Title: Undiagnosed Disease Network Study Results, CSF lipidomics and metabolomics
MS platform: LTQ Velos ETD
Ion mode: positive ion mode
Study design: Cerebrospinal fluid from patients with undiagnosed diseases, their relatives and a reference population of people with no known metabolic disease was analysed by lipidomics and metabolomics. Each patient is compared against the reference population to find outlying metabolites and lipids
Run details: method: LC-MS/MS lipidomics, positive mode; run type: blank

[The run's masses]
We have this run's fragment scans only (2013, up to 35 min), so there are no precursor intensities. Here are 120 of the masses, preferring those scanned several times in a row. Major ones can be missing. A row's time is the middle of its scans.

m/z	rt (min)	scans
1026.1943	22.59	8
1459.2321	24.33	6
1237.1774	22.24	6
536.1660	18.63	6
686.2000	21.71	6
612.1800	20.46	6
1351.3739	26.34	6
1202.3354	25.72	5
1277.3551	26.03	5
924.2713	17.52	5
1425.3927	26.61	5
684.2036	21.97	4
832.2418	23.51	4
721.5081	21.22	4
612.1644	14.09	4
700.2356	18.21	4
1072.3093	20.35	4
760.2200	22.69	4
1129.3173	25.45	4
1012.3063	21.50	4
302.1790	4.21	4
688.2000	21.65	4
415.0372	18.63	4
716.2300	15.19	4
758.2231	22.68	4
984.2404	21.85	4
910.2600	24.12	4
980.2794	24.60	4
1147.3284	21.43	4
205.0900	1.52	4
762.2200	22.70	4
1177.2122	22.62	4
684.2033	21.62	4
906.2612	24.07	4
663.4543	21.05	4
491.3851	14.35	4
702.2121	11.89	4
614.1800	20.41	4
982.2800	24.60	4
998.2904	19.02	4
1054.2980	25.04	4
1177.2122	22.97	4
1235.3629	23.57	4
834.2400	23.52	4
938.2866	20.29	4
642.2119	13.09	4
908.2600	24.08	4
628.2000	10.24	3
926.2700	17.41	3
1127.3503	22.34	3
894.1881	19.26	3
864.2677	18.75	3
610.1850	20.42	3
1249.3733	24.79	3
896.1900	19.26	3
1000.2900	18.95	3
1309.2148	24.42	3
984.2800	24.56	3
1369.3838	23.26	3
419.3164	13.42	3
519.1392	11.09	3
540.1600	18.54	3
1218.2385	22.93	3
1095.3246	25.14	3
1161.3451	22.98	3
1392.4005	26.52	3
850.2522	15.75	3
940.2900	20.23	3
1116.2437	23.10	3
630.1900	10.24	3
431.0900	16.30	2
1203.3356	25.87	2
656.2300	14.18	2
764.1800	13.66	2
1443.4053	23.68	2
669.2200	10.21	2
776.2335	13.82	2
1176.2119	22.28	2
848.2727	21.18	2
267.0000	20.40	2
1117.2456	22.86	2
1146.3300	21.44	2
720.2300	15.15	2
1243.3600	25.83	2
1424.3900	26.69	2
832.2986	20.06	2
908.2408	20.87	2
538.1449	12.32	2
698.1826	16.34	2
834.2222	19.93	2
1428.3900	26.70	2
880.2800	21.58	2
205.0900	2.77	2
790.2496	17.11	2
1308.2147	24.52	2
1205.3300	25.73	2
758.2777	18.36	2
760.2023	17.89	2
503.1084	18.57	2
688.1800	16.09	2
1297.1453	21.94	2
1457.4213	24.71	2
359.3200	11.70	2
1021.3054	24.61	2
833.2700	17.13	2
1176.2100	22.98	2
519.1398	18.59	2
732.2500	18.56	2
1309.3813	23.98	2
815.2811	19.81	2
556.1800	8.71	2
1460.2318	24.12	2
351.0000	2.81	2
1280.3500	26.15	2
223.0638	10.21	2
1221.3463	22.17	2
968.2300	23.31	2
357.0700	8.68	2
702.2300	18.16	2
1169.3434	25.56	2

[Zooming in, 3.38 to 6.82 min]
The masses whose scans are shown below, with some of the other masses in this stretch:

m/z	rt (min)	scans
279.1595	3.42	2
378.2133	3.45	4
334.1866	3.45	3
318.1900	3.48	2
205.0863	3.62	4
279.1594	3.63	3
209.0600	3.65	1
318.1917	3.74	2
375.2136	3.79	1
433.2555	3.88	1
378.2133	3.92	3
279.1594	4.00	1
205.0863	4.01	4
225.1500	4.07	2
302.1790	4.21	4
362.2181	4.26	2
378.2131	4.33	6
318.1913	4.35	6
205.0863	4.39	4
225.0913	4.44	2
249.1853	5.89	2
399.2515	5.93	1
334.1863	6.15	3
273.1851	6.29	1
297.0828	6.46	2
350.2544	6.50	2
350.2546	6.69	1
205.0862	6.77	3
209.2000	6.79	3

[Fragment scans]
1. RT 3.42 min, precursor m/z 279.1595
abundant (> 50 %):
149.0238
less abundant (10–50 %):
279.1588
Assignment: [M+H]+ of C16H22O4; a weak lead is Dibutyl phthalate, CCCCOC(=O)c1ccccc1C(=O)OCCCC or something close to it. Class: Benzene and substituted derivatives.
Assigned peaks: m/z 279.1588 C16H23O4+ precursor; m/z 149.0238 C8H5O3+

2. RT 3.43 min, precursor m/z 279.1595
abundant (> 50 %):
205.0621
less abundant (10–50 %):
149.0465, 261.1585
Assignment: Ion formula C16H23O4+; adduct and structure open. This scan alone may not settle the call. Some main peaks are unassigned, so the spectrum may be mixed.

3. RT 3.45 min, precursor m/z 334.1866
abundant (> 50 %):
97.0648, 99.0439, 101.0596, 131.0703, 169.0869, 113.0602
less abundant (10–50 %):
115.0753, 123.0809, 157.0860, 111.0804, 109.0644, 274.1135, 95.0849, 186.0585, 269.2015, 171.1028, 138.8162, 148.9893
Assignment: Ion C15H28NO7+, likely [M+NH4]+ of C15H24O7; structure open. This scan alone may not settle the call.
Assigned peaks: m/z 171.1028 C9H15O3+; m/z 169.0869 C9H13O3+; m/z 157.0860 C8H13O3+; m/z 131.0703 C6H11O3+; m/z 123.0809 C8H11O+; m/z 115.0753 C6H11O2+; m/z 113.0602 C6H9O2+; m/z 111.0804 C7H11O+; m/z 109.0644 C7H9O+; m/z 101.0596 C5H9O2+; m/z 99.0439 C5H7O2+; m/z 97.0648 C6H9O+; m/z 95.0849 C7H11+

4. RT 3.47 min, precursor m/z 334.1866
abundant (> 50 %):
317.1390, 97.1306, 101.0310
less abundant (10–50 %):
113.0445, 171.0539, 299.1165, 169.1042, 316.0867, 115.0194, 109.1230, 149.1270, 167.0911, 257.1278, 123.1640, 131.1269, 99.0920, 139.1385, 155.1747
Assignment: Ion formula C15H28NO7+; adduct and structure open. This scan alone may not settle the call. Some main peaks are unassigned, so the spectrum may be mixed.

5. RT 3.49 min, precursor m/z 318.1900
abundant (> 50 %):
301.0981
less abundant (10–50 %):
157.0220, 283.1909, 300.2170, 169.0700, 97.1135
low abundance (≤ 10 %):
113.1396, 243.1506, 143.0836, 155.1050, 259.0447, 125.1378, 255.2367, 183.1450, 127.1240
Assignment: Ion formula C15H28NO6+; adduct and structure open. This scan alone may not settle the call. Some main peaks are unassigned, so the spectrum may be mixed.

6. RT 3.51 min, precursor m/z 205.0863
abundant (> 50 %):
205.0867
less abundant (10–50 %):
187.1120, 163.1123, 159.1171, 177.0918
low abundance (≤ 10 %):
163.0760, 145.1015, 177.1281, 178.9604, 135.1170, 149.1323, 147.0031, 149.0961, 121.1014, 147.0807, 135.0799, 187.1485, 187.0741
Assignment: Ion formula probably C12H13O3+. This scan alone may not settle the call.

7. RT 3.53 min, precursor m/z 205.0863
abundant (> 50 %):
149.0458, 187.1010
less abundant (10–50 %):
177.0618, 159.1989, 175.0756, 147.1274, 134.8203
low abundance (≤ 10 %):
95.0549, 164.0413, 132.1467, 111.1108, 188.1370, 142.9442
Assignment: Ion formula probably C12H13O3+. This scan alone may not settle the call. Some main peaks are unassigned, so the spectrum may be mixed.

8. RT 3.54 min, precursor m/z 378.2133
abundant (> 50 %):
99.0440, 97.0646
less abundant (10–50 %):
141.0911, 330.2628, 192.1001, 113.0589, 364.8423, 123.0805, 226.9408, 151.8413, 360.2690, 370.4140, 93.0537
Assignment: Ion formula probably C17H32NO8+. The call may need more than this one scan.
Assigned peaks: m/z 141.0911 C8H13O2+; m/z 123.0805 C8H11O+; m/z 113.0589 C6H9O2+; m/z 99.0440 C5H7O2+; m/z 97.0646 C6H9O+; m/z 93.0537 C3H9O3+

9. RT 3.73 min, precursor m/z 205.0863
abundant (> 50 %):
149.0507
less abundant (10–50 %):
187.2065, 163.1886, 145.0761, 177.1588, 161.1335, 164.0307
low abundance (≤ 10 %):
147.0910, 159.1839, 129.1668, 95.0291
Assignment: Ion formula probably C12H13O3+. This scan alone may not settle the call. Some main peaks are unassigned, so the spectrum may be mixed.

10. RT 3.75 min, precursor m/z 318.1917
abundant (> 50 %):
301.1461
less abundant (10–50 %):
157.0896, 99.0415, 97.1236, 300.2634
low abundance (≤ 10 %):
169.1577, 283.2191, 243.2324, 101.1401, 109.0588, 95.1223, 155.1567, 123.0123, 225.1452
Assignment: Ion formula C15H28NO6+; adduct and structure open. This scan alone may not settle the call. Some main peaks are unassigned, so the spectrum may be mixed.

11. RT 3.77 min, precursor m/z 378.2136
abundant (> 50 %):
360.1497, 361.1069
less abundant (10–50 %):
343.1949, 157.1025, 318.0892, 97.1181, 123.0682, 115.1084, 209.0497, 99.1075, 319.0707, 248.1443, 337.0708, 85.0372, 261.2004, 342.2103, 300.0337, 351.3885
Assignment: Fragments with one fitting formula: 157.1025 C12H13+. No confident formula. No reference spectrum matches.

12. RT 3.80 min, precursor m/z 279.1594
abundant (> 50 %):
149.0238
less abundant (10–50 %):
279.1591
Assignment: [M+H]+ of C16H22O4; a weak lead is Dibutyl phthalate, CCCCOC(=O)c1ccccc1C(=O)OCCCC or something close to it. Class: Benzene and substituted derivatives.
Assigned peaks: m/z 279.1591 C16H23O4+ precursor; m/z 149.0238 C8H5O3+

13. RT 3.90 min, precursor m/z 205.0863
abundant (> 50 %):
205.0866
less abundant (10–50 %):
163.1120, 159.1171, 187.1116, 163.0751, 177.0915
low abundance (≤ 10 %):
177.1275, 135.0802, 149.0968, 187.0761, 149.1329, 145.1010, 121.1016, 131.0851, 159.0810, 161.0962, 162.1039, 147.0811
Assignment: Ion formula probably C12H13O3+. This scan alone may not settle the call.

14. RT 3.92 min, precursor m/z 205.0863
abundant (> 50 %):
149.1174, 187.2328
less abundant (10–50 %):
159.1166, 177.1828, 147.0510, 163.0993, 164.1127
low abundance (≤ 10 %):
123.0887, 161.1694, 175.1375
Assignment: Ion formula probably C12H13O3+. This scan alone may not settle the call. Some main peaks are unassigned, so the spectrum may be mixed.

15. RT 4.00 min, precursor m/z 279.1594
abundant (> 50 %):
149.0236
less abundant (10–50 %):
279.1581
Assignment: [M+H]+ of C16H22O4; a weak lead is Dibutyl phthalate, CCCCOC(=O)c1ccccc1C(=O)OCCCC or something close to it. Class: Benzene and substituted derivatives.
Assigned peaks: m/z 279.1581 C16H23O4+ precursor; m/z 149.0236 C8H5O3+

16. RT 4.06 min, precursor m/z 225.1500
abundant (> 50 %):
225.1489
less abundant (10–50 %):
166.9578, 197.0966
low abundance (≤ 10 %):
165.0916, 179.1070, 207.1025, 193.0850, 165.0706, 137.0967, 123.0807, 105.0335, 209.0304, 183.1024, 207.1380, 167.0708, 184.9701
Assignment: Ion formula probably C13H21O3+. The call may need more than this one scan.

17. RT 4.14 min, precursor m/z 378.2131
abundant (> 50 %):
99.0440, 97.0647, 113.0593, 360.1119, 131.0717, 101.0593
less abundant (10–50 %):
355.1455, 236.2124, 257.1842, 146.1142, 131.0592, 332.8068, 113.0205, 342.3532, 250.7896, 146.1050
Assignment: Ion formula probably C17H32NO8+. The call may need more than this one scan.

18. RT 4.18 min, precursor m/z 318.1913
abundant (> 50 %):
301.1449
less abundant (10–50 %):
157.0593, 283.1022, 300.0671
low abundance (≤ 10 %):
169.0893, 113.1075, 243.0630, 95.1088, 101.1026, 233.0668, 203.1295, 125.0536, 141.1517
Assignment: Ion formula C15H28NO6+; adduct and structure open. This scan alone may not settle the call. Some main peaks are unassigned, so the spectrum may be mixed.

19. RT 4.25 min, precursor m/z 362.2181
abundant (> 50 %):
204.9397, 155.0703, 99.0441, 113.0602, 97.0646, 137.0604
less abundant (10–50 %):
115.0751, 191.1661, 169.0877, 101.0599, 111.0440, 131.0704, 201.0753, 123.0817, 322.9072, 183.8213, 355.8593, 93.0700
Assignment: Ion formula probably C17H32NO7+. The call may need more than this one scan.
Assigned peaks: m/z 201.0753 C9H13O5+; m/z 191.1661 C10H23O3+; m/z 155.0703 C8H11O3+; m/z 137.0604 C8H9O2+; m/z 131.0704 C6H11O3+; m/z 123.0817 C8H11O+; m/z 115.0751 C6H11O2+; m/z 113.0602 C6H9O2+; m/z 111.0440 C6H7O2+; m/z 101.0599 C5H9O2+; m/z 99.0441 C5H7O2+; m/z 97.0646 C6H9O+; m/z 93.0700 C7H9+

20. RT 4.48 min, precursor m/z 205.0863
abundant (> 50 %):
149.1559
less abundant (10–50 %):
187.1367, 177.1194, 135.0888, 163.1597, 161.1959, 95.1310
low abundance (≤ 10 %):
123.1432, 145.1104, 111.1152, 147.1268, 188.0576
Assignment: Ion formula probably C12H13O3+. This scan alone may not settle the call. Some main peaks are unassigned, so the spectrum may be mixed.

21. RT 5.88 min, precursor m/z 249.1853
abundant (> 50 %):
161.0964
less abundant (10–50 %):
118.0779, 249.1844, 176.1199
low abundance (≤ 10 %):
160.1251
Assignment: Ion C16H25O2+, likely [M+H]+ of C16H24O2; structure open.
Assigned peaks: m/z 249.1844 C16H25O2+ precursor; m/z 161.0964 C11H13O+ (loss of C5H12O)

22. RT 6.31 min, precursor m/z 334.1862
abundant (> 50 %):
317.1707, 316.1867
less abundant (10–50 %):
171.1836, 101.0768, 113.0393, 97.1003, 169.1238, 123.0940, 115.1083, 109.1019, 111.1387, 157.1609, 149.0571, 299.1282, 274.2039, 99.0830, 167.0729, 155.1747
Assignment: Fragments with one fitting formula: 169.1238 C10H17O2+, 113.0393 C9H5+, 109.1019 C8H13+, 97.1003 C7H13+. No confident formula. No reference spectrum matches.

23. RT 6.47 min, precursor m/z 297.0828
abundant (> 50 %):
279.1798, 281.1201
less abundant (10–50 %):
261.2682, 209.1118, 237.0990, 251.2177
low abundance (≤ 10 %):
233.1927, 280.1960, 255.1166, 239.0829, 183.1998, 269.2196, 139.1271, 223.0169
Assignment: Reads as siloxane background ion. This scan alone may not settle the call.

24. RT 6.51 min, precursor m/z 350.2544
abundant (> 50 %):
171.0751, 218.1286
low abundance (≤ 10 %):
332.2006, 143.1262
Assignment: No confident formula. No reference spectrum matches.

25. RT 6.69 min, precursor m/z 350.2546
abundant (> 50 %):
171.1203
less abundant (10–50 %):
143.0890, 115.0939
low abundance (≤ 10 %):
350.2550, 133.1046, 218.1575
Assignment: Tentative formulas, best first: C18H40NOS2+, score 0.13. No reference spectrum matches.

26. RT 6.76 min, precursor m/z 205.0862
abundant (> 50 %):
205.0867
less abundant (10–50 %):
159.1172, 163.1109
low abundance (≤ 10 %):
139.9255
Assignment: Ion formula probably C12H13O3+. This scan alone may not settle the call.

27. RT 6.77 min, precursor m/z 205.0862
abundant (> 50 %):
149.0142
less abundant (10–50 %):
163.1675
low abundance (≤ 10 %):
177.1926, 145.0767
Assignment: Ion formula probably C12H13O3+. This scan alone may not settle the call. Some main peaks are unassigned, so the spectrum may be mixed.

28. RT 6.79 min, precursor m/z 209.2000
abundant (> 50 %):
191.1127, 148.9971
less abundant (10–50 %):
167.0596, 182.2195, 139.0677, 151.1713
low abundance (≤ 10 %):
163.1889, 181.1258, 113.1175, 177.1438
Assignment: Reads as siloxane background ion. This scan alone may not settle the call.

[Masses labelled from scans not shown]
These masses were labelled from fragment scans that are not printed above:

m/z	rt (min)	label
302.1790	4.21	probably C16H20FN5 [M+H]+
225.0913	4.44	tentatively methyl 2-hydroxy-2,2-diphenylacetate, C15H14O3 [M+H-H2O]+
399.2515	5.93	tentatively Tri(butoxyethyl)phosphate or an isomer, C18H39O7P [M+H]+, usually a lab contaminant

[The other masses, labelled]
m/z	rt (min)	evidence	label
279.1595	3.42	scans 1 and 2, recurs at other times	tentatively Dibutyl phthalate or an isomer, C16H22O4 [M+H]+, usually a lab contaminant (perhaps background, or a peak's tail)
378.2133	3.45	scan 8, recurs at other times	tentatively C17H32NO8+ (perhaps background, or a peak's tail)
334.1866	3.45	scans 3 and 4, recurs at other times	probably C15H24O7 [M+NH4]+ (perhaps background, or a peak's tail)
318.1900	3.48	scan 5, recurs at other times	probably C15H28NO6+ (the spectrum may be mixed) (perhaps background, or a peak's tail)
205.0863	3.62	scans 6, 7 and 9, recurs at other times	tentatively C12H13O3+ (perhaps background, or a peak's tail)
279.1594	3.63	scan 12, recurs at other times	tentatively Dibutyl phthalate or an isomer, C16H22O4 [M+H]+, usually a lab contaminant (perhaps background, or a peak's tail)
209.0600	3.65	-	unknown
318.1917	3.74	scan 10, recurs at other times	probably C15H28NO6+ (the spectrum may be mixed) (perhaps background, or a peak's tail)
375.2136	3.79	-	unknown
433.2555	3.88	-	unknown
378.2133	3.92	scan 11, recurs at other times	unknown (perhaps background, or a peak's tail)
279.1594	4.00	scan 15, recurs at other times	tentatively Dibutyl phthalate or an isomer, C16H22O4 [M+H]+, usually a lab contaminant (perhaps background, or a peak's tail)
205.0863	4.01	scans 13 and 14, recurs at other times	tentatively C12H13O3+ (perhaps background, or a peak's tail)
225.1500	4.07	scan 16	tentatively C13H21O3+
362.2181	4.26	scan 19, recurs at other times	tentatively C17H32NO7+ (perhaps background, or a peak's tail)
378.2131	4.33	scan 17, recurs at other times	tentatively C17H32NO8+ (perhaps background, or a peak's tail)
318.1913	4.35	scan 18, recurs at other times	probably C15H28NO6+ (the spectrum may be mixed) (perhaps background, or a peak's tail)
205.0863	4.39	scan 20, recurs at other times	tentatively C12H13O3+ (the spectrum may be mixed) (perhaps background, or a peak's tail)
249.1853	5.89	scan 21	probably C16H24O2 [M+H]+
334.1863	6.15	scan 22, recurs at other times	unknown (perhaps background, or a peak's tail)
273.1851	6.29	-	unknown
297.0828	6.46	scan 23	probably a siloxane background ion
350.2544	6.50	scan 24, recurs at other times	unknown (perhaps background, or a peak's tail)
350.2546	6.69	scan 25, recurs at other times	unknown (perhaps background, or a peak's tail)
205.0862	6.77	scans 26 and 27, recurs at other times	tentatively C12H13O3+ (perhaps background, or a peak's tail)
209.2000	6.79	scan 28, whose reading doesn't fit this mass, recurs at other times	unknown (perhaps background, or a peak's tail)